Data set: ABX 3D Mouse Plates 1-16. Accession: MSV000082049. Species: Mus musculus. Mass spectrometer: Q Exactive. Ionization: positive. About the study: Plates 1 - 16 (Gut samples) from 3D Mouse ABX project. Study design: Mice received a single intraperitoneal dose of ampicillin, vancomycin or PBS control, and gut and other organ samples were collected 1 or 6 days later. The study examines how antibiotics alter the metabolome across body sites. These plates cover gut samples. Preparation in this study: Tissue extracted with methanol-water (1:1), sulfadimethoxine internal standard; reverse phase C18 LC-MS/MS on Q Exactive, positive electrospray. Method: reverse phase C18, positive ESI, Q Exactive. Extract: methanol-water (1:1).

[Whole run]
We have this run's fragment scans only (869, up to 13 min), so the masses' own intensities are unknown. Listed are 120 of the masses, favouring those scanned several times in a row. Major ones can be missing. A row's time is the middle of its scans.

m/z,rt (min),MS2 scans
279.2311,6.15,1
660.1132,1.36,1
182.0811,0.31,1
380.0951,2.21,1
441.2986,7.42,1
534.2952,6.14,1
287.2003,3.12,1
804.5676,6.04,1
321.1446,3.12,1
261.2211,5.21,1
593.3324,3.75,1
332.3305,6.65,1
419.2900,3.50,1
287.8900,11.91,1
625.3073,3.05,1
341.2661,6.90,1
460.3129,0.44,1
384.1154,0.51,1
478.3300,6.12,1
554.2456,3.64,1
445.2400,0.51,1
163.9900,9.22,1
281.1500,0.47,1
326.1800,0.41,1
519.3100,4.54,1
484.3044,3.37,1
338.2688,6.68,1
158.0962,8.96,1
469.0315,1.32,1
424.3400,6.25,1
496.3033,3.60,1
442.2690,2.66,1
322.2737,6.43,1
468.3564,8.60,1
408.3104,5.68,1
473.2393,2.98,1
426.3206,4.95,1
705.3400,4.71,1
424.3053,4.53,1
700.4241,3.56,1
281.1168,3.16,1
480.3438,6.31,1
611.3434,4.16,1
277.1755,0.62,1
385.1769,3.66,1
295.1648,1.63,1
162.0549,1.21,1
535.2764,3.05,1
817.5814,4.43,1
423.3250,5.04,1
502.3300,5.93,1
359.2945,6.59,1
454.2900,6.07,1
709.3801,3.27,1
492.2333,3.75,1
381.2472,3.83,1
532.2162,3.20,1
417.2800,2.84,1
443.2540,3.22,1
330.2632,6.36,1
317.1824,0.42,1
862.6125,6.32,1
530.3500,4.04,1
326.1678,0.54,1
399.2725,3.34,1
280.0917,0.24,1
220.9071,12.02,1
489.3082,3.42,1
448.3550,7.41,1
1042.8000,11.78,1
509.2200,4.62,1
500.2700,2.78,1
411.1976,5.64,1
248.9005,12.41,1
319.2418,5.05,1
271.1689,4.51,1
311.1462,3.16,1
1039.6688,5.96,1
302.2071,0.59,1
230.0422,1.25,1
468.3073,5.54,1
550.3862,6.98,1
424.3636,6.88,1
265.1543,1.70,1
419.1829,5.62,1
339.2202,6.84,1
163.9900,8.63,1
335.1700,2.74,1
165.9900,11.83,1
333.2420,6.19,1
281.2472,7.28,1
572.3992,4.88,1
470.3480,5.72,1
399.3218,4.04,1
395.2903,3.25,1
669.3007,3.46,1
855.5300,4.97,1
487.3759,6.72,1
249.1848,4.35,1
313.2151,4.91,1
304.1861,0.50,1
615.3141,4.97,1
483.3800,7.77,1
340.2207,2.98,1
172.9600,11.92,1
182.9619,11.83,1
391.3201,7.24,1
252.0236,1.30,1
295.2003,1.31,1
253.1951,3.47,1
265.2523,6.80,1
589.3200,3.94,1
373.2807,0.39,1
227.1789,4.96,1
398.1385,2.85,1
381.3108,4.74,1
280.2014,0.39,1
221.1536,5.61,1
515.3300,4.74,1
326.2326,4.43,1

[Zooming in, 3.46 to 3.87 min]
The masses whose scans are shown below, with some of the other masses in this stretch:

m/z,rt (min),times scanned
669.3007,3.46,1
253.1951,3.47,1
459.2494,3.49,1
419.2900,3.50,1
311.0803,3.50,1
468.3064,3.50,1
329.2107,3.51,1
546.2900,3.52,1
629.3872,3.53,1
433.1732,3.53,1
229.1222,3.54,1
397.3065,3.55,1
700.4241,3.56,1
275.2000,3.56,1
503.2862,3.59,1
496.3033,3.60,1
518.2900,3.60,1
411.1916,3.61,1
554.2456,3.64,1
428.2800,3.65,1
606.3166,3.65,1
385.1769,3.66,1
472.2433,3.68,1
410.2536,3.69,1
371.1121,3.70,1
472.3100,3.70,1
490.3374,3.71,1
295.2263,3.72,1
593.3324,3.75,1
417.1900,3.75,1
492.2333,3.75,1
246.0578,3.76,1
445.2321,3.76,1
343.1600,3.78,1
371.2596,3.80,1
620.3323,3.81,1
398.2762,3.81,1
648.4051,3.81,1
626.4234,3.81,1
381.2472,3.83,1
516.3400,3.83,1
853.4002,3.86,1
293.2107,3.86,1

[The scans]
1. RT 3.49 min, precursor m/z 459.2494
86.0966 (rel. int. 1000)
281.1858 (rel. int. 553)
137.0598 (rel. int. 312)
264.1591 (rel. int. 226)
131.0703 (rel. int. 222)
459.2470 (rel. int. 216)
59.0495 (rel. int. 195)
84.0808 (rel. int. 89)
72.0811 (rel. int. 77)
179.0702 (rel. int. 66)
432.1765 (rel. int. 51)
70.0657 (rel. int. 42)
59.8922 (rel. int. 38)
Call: Likely formula C25H34N2O6 ([M+H]+, ion C25H35N2O6+). Class: Phenols.
Structure candidates for C25H34N2O6 [M+H]+, most likely first: COc1cc(CCC(=O)NCCCCCNC(=O)CCc2ccc(O)c(OC)c2)ccc1O (in silico), p=16% | COc1ccc(CCC(=O)NCCCCCNC(=O)CCc2ccc(OC)c(O)c2)cc1O (in silico), p=4% | not listed, p=80%
Assigned peaks: 459.2470 precursor | 281.1858 C15H25N2O3+ | 264.1591 C15H22NO3+ | 179.0702 C10H11O3+ | 137.0598 C8H9O2+ | 131.0703 C6H11O3+ | 86.0966 C5H12N+ | 84.0808 C5H10N+ | 72.0811 C4H10N+ | 70.0657 C4H8N+ | 59.0495 C3H7O+

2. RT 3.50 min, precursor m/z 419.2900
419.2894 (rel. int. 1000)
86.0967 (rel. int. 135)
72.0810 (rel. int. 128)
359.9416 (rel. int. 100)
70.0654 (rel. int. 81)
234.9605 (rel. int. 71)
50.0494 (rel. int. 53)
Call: Composition C24H39N2O4+; not identified further.
Structure candidates for C24H38N2O4 [M+H]+, most likely first: CNCCCON=C1CCC2(C)C(C1)C(CO)C(=O)C1C3CCC(=O)C3(C)CCC12, p=16% | CC(C)(CN)ONC1=CC2C(CO)C(=O)C3C4CCC(=O)C4(C)CCC3C2(C)CC1, p=8% | not listed, p=76%
Assigned peaks: 419.2894 precursor | 86.0967 C5H12N+ | 72.0810 C4H10N+ | 70.0654 C4H8N+

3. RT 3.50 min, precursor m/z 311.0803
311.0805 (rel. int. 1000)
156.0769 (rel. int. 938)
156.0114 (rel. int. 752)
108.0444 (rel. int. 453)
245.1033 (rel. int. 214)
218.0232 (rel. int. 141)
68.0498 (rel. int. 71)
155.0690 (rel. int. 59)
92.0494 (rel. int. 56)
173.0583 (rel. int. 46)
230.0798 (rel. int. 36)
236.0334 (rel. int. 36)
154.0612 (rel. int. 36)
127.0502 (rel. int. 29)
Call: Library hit: Sulfadimethoxine; C12H14N4O4S; [M+H]+; c1(OC)nc(NS(=O)(=O)c2ccc(N)cc2)cc(OC)n1. Could also be Sulfadoxine (COc1ncnc(NS(=O)(=O)c2ccc(N)cc2)c1OC).
Assigned peaks: 311.0805 precursor | 245.1033 C12H13N4O2+ loss of H2O2S | 218.0232 C6H8N3O4S+ loss of C6H7N | 156.0769 C6H10N3O2+ | 156.0114 C6H6NO2S+ | 154.0612 C6H8N3O2+ | 127.0502 C5H7N2O2+ | 108.0444 C6H6NO+ | 92.0494 C6H6N+

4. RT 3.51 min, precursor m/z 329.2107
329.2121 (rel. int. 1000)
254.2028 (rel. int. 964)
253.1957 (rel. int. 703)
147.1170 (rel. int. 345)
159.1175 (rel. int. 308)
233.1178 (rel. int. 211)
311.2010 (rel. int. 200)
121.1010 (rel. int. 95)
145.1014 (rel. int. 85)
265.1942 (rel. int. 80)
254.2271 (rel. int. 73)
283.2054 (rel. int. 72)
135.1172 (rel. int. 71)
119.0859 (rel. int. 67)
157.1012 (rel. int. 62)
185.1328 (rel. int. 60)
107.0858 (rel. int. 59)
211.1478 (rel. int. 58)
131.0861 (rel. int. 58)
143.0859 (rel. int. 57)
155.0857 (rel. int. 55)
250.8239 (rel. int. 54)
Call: Composition C21H29O3+; not identified further.
Assigned peaks: 329.2121 precursor | 311.2010 C21H27O2+ loss of H2O | 283.2054 C20H27O+ loss of CH2O2 | 265.1942 C20H25+ loss of CH2O2 + H2O | 254.2028 C19H26+• | 253.1957 C19H25+ loss of C2H4O3 | 233.1178 C14H17O3+ loss of C7H12 | 211.1478 C16H19+ | 185.1328 C14H17+ | 159.1175 C12H15+ | 157.1012 C12H13+ | 155.0857 C12H11+ | 147.1170 C11H15+ | 145.1014 C11H13+ | 143.0859 C11H11+ | 135.1172 C10H15+ | 131.0861 C10H11+ | 121.1010 C9H13+ | 119.0859 C9H11+ | 107.0858 C8H11+

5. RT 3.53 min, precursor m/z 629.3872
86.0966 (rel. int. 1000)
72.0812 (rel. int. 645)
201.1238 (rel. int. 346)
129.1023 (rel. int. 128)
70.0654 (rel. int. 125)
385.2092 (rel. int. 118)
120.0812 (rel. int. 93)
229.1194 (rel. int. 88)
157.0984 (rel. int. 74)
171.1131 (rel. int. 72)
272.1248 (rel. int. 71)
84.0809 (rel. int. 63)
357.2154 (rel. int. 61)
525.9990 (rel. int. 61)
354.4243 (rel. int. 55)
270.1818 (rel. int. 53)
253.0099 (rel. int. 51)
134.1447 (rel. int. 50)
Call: Likely formula C29H52N6O9 ([M+H]+, ion C29H53N6O9+).
Assigned peaks: 385.2092 C17H29N4O6+ | 272.1248 C11H18N3O5+ | 270.1818 C13H24N3O3+ | 253.0099 C9H5N2O7+ | 229.1194 C11H13N6+ | 201.1238 C9H17N2O3+ | 171.1131 C8H15N2O2+ | 129.1023 C6H13N2O+ | 120.0812 C8H10N+ | 86.0966 C5H12N+ | 84.0809 C5H10N+ | 72.0812 C4H10N+ | 70.0654 C4H8N+

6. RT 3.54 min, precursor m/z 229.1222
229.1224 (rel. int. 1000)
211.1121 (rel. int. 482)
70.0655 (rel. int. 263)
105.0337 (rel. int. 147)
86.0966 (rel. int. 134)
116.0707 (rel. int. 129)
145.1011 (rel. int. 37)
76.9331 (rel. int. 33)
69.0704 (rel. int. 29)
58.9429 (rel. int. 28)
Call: Mass differences fit H2O to 211.1121. By mass alone: 145.1011 C11H13+, 86.0966 C5H12N+, 70.0655 C4H8N+, 69.0704 C5H9+. Possible markers: 86.0966 (leucine or isoleucine immonium), 70.0655 (proline immonium). Formula: undetermined. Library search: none.

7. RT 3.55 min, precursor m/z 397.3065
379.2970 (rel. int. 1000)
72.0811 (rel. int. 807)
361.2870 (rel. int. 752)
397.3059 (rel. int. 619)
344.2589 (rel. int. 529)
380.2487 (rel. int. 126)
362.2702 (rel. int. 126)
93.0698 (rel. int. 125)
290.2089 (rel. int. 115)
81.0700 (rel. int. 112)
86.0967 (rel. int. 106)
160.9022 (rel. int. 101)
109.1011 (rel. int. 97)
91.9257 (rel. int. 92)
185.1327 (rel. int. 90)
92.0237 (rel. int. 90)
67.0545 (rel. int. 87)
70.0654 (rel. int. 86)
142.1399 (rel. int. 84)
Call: Composition C22H41N2O4+; not identified further. May be an in-source fragment.
Assigned peaks: 397.3059 precursor | 379.2970 C22H39N2O3+ loss of H2O | 362.2702 C22H36NO3+ loss of H2O + NH3 | 344.2589 C22H34NO2+ loss of 2 H2O + NH3 | 185.1327 C14H17+ | 109.1011 C8H13+ | 93.0698 C7H9+ | 86.0967 C5H12N+ | 81.0700 C6H9+ | 72.0811 C4H10N+ | 70.0654 C4H8N+ | 67.0545 C5H7+

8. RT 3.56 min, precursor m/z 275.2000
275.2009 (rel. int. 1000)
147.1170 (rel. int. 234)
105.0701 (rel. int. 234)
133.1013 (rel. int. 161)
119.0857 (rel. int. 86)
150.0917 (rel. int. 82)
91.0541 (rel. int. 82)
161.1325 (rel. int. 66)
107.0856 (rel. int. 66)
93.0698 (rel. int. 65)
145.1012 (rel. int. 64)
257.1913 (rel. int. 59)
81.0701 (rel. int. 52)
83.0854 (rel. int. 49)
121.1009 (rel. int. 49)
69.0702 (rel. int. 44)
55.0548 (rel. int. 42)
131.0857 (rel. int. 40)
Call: Composition C18H27O2+; not identified further.
Assigned peaks: 275.2009 precursor | 161.1325 C12H17+ | 147.1170 C11H15+ | 145.1012 C11H13+ | 133.1013 C10H13+ | 131.0857 C10H11+ | 121.1009 C9H13+ | 119.0857 C9H11+ | 107.0856 C8H11+ | 105.0701 C8H9+ | 93.0698 C7H9+ | 91.0541 C7H7+ | 83.0854 C6H11+ | 81.0701 C6H9+ | 69.0702 C5H9+ | 55.0548 C4H7+

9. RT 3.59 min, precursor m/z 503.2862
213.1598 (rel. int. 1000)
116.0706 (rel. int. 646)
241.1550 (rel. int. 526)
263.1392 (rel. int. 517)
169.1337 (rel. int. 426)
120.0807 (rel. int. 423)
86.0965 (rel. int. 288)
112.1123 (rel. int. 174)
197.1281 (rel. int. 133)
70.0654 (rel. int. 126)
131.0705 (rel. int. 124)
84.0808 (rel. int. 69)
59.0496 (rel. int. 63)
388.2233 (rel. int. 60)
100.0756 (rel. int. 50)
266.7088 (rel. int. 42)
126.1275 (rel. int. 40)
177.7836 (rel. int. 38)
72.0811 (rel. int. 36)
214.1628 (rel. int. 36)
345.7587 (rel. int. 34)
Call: Composition C26H39N4O6+; not identified further.
Assigned peaks: 388.2233 C21H30N3O4+ | 263.1392 C14H19N2O3+ | 241.1550 C12H21N2O3+ | 213.1598 C11H21N2O2+ | 197.1281 C10H17N2O2+ | 169.1337 C9H17N2O+ | 131.0705 C6H11O3+ | 126.1275 C8H16N+ | 120.0807 C8H10N+ | 116.0706 C5H10NO2+ | 112.1123 C7H14N+ | 100.0756 C5H10NO+ | 86.0965 C5H12N+ | 84.0808 C5H10N+ | 70.0654 C4H8N+ | 59.0496 C3H7O+

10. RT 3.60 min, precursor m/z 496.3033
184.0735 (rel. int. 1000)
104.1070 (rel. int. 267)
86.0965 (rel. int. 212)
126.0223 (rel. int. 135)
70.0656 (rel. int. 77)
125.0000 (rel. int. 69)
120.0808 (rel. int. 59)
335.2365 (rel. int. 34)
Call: Lipid PC 15:0 (C23H46NO8P, [M+H]+); chains and positions are not fixed.
Assigned peaks: 184.0735 C5H15NO4P+ | 125.0000 C2H6O4P+ | 120.0808 C8H10N+ | 104.1070 C5H14NO+ | 86.0965 C5H12N+ | 70.0656 C4H8N+

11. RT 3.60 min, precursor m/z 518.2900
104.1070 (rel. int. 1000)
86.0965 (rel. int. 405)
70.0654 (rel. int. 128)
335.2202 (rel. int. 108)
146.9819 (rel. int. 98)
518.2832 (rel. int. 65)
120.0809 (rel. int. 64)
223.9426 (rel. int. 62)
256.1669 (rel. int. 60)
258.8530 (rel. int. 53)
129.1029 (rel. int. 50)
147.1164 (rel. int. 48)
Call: By mass alone: 129.1029 C6H13N2O+, 120.0809 C8H10N+, 104.1070 C5H14NO+, 86.0965 C5H12N+, 70.0654 C4H8N+. Possible markers: 104.1070 (choline), 86.0965 (leucine or isoleucine immonium). Formula: undetermined. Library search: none.

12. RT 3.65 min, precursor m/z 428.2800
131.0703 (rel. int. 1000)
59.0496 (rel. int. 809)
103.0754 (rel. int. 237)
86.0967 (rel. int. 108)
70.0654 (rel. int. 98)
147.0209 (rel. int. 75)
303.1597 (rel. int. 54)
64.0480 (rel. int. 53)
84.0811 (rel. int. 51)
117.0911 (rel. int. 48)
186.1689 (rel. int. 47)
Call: Formula candidates: C26H38NO4+, score 0.64. If right, neutral C26H37NO4, [M+H]+. Assuming C26H38NO4+: assigned ions: 303.1597 C18H23O4+, 131.0703 C6H11O3+, 117.0911 C6H13O2+, 103.0754 C5H11O2+, 86.0967 C5H12N+, 84.0811 C5H10N+, 70.0654 C4H8N+, 59.0496 C3H7O+. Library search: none.

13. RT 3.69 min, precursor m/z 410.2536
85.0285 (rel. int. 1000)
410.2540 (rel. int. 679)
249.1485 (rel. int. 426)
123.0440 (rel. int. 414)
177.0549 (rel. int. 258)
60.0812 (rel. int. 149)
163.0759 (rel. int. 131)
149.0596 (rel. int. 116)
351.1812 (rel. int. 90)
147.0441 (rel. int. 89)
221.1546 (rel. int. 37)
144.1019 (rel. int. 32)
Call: [M+H]+ of CAR 15:4;O2, C22H35NO6 (rule-based lipid annotation).
Assigned peaks: 410.2540 precursor | 351.1812 C19H27O6+ loss of C3H9N | 249.1485 C15H21O3+ | 177.0549 C10H9O3+ | 163.0759 C10H11O2+ | 149.0596 C9H9O2+ | 147.0441 C9H7O2+ | 123.0440 C7H7O2+ | 85.0285 C4H5O2+ | 60.0812 C3H10N+

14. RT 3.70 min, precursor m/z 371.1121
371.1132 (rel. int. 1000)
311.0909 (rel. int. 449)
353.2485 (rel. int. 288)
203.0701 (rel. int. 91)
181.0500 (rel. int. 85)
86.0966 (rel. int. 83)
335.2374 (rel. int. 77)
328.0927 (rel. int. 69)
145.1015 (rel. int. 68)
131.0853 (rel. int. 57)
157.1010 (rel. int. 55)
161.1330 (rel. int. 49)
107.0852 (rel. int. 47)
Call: Mass differences fit C2H4O2 to 311.0909. By mass alone: 161.1330 C12H17+, 157.1010 C12H13+, 145.1015 C11H13+, 131.0853 C10H11+, 107.0852 C8H11+, 86.0966 C5H12N+. Possible markers: 86.0966 (leucine or isoleucine immonium). Formula: undetermined. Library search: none.

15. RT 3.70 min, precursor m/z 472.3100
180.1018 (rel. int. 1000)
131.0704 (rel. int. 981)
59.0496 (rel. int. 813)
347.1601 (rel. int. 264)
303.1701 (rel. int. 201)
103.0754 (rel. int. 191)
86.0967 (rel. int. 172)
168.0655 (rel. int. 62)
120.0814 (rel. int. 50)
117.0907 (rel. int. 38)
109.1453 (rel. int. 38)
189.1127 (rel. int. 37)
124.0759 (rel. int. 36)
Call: By mass alone: 168.0655 C8H10NO3+, 131.0704 C6H11O3+, 103.0754 C5H11O2+, 86.0967 C5H12N+, 59.0496 C3H7O+. Possible markers: 86.0967 (leucine or isoleucine immonium). Formula candidates: C21H46NO10+, score 0.31. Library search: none.

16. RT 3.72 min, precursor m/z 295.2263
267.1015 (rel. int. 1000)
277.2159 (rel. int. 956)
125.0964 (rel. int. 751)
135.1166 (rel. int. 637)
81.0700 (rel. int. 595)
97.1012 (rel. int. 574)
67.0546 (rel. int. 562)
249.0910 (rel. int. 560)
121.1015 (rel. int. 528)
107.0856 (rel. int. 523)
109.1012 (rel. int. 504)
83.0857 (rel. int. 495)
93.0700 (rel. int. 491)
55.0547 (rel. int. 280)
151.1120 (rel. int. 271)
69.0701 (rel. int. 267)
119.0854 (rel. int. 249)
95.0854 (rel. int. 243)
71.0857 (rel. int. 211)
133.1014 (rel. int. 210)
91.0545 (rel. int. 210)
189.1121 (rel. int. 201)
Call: Composition C18H31O3+; not identified further.
Assigned peaks: 277.2159 C18H29O2+ loss of H2O | 151.1120 C10H15O+ | 135.1166 C10H15+ | 133.1014 C10H13+ | 125.0964 C8H13O+ | 121.1015 C9H13+ | 119.0854 C9H11+ | 109.1012 C8H13+ | 107.0856 C8H11+ | 97.1012 C7H13+ | 95.0854 C7H11+ | 93.0700 C7H9+ | 91.0545 C7H7+ | 83.0857 C6H11+ | 81.0700 C6H9+ | 71.0857 C5H11+ | 69.0701 C5H9+ | 67.0546 C5H7+ | 55.0547 C4H7+

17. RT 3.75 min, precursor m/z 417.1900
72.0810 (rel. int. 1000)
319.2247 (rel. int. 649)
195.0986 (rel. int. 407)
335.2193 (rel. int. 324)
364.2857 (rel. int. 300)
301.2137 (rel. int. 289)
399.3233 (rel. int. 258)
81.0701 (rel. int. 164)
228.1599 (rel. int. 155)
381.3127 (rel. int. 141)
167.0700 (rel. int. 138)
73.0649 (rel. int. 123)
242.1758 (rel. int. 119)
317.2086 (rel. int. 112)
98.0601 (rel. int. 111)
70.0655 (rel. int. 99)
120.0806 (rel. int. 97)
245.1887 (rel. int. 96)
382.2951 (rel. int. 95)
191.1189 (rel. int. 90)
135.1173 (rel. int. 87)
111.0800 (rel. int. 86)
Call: By mass alone: 135.1173 C10H15+, 120.0806 C8H10N+, 98.0601 C5H8NO+, 81.0701 C6H9+, 73.0649 C4H9O+, 72.0810 C4H10N+, 70.0655 C4H8N+. Formula: undetermined. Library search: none.

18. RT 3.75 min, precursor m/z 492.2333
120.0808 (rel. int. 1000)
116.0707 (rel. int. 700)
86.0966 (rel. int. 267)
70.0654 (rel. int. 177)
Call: Composition C24H34N3O8+; not identified further.
Assigned peaks: 120.0808 C8H10N+ | 116.0707 C5H10NO2+ | 86.0966 C5H12N+ | 70.0654 C4H8N+

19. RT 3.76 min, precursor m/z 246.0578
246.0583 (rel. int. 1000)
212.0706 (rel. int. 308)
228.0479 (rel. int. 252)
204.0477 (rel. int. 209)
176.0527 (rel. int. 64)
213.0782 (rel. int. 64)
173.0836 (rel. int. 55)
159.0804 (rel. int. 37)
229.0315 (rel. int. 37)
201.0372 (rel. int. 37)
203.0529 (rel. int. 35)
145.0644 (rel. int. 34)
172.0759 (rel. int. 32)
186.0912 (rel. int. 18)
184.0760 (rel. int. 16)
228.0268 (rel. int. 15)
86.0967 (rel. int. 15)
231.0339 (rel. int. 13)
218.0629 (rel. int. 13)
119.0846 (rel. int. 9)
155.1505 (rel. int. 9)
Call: Likely formula C13H11NO2S ([M+H]+, ion C13H12NO2S+).
Assigned peaks: 246.0583 precursor | 229.0315 C13H9O2S+ loss of NH3 | 228.0479 C13H10NOS+ loss of H2O | 218.0629 C12H12NOS+ loss of CO | 213.0782 C13H11NO2+• | 212.0706 C13H10NO2+ loss of H2S | 204.0477 C11H10NOS+ loss of C2H2O | 203.0529 C12H11OS+ loss of HNCO | 201.0372 C12H9OS+ loss of CH3NO | 186.0912 C12H12NO+ loss of COS | 184.0760 C12H10NO+ loss of CH2OS | 176.0527 C10H10NS+ loss of C3H2O2 | 173.0836 C11H11NO+• | 172.0759 C11H10NO+ loss of C2H2OS | 159.0804 C11H11O+ loss of C2HNOS | 145.0644 C10H9O+

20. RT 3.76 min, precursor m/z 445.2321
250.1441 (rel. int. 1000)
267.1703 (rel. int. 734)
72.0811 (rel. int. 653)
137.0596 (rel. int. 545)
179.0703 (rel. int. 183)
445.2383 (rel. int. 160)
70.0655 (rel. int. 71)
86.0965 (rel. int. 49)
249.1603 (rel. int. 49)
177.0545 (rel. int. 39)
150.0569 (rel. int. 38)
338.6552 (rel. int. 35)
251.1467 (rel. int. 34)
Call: Tentatively JBIR-94, COc1cc(CCC(=O)NCCCCNC(=O)CCc2ccc(O)c(OC)c2)ccc1O (C24H32N2O6, [M+H]+).
Structure candidates for C24H32N2O6 [M+H]+, most likely first: JBIR-94, COc1cc(CCC(=O)NCCCCNC(=O)CCc2ccc(O)c(OC)c2)ccc1O, p=69% | not listed, p=31%
Assigned peaks: 445.2383 precursor | 267.1703 C14H23N2O3+ | 250.1441 C14H20NO3+ | 249.1603 C14H21N2O2+ | 179.0703 C10H11O3+ | 137.0596 C8H9O2+ | 86.0965 C5H12N+ | 72.0811 C4H10N+ | 70.0655 C4H8N+

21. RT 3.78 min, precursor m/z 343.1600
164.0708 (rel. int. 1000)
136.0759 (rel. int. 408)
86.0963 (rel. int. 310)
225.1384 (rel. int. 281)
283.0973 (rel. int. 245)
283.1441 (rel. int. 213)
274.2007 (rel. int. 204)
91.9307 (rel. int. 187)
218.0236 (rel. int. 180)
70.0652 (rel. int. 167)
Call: By mass alone: 136.0759 C8H10NO+, 86.0963 C5H12N+, 70.0652 C4H8N+. Possible markers: 136.0759 (tyrosine immonium), 86.0963 (leucine or isoleucine immonium), 70.0652 (proline immonium). Formula: undetermined. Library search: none.

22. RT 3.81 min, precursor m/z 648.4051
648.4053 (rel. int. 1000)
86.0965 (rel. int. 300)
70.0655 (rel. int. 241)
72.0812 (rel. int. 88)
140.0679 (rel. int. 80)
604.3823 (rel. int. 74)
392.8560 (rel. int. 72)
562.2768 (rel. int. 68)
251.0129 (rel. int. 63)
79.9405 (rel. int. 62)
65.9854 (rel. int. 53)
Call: Likely formula C30H55N7O7 ([M+Na]+, ion C30H55N7NaO7+). Another ion of the same compound would help confirm this.
Assigned peaks: 648.4053 precursor | 86.0965 C5H12N+ | 72.0812 C4H10N+ | 70.0655 C4H8N+

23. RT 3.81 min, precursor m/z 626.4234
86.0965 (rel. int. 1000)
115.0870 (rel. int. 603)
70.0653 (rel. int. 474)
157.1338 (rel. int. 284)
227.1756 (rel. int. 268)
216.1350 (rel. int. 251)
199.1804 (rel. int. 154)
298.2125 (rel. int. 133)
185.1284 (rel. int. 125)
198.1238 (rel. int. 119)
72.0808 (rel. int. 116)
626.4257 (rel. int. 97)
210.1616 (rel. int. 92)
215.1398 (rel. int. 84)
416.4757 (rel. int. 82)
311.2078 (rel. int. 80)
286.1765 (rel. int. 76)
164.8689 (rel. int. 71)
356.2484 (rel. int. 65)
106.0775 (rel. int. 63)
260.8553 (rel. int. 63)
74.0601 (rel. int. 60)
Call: Elutes with scan 22, and together they fit one molecule, C30H55N7O7, as [M+Na]+ there and [M+H]+ here. That would make the ion C30H56N7O7+.
Assigned peaks: 626.4257 precursor | 298.2125 C15H28N3O3+ | 227.1756 C12H23N2O2+ | 216.1350 C9H18N3O3+ | 215.1398 C10H19N2O3+ | 199.1804 C11H23N2O+ | 198.1238 C9H16N3O2+ | 185.1284 C9H17N2O2+ | 157.1338 C8H17N2O+ | 115.0870 C5H11N2O+ | 86.0965 C5H12N+ | 74.0601 C3H8NO+ | 72.0808 C4H10N+ | 70.0653 C4H8N+

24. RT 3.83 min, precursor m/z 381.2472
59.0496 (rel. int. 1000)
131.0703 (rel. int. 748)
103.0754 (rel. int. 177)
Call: Likely formula C18H36O8 ([M+H]+, ion C18H37O8+). Class: Organooxygen compounds.
Structure candidates for C18H36O8 [M+H]+, most likely first: CC(O)COC(C)COC(C)COC(C)COC(C)COC(C)C(=O)O (in silico), p=18% | CC(O)COC(C)COC(C)COC(C)C(=O)OC(C)COC(C)CO, p=5% | CC(O)COC(C)COC(C)COC(C)COC(C)COCCC(=O)O, p=3% | not listed, p=74%
Assigned peaks: 131.0703 C6H11O3+ | 103.0754 C5H11O2+ | 59.0496 C3H7O+

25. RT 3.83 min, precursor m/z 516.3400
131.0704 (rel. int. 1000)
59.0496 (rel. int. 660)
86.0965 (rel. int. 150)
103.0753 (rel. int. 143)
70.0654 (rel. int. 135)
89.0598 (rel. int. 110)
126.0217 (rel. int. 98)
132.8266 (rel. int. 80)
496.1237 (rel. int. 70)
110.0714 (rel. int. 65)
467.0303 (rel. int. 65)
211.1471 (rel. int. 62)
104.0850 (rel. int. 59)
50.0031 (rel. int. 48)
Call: By mass alone: 131.0704 C6H11O3+, 110.0714 C5H8N3+, 103.0753 C5H11O2+, 89.0598 C4H9O2+, 86.0965 C5H12N+, 70.0654 C4H8N+, 59.0496 C3H7O+. Formula: undetermined. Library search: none.

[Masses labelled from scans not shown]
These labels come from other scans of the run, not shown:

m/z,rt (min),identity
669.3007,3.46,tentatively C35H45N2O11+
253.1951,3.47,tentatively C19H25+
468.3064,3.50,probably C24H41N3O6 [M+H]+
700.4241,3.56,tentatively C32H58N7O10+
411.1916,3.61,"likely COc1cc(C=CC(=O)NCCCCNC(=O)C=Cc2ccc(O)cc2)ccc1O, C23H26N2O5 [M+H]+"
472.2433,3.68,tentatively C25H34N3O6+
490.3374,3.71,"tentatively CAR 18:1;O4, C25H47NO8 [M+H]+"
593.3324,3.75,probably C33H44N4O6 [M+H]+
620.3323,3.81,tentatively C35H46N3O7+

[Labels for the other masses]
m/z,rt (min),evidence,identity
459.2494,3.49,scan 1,probably C25H34N2O6 [M+H]+
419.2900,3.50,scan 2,C24H39N2O4+
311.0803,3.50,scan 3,"putatively Sulfadimethoxine or an isomer, C12H14N4O4S [M+H]+, often an added standard"
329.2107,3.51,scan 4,C21H29O3+
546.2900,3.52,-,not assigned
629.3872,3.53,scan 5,probably C29H52N6O9 [M+H]+
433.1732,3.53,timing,probably [M+Na]+ of the molecule that gives 411.1916 (C23H26N2O5)
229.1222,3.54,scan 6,not assigned
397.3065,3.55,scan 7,C22H41N2O4+
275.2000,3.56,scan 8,C18H27O2+
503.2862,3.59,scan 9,C26H39N4O6+
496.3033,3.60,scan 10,"PC 15:0, C23H46NO8P [M+H]+"
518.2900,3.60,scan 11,not assigned
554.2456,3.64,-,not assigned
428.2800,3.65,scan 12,not assigned
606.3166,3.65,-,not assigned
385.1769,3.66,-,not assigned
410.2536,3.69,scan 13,"CAR 15:4;O2, C22H35NO6 [M+H]+"
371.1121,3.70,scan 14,not assigned
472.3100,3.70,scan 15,not assigned
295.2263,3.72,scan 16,C18H31O3+
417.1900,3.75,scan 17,not assigned
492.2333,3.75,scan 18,C24H34N3O8+
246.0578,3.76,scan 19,probably C13H11NO2S [M+H]+
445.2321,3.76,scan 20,"tentatively JBIR-94, C24H32N2O6 [M+H]+"
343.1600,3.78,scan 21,not assigned
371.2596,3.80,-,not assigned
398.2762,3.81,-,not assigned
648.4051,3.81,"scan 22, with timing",probably [M+Na]+ of the molecule that gives 626.4234 (C30H55N7O7)
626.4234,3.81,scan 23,probably C30H55N7O7 [M+H]+
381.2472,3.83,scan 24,probably C18H36O8 [M+H]+
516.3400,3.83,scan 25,not assigned
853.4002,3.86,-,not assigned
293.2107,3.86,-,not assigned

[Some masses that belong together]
- At 3.61 min, 2 masses probably come from one molecule, likely COc1cc(C=CC(=O)NCCCCNC(=O)C=Cc2ccc(O)cc2)ccc1O (C23H26N2O5): 411.1916 [M+H]+ and 433.1732 [M+Na]+.
- At 3.81 min, 2 masses probably come from one molecule, C30H55N7O7: 626.4234 [M+H]+ and 648.4051 [M+Na]+.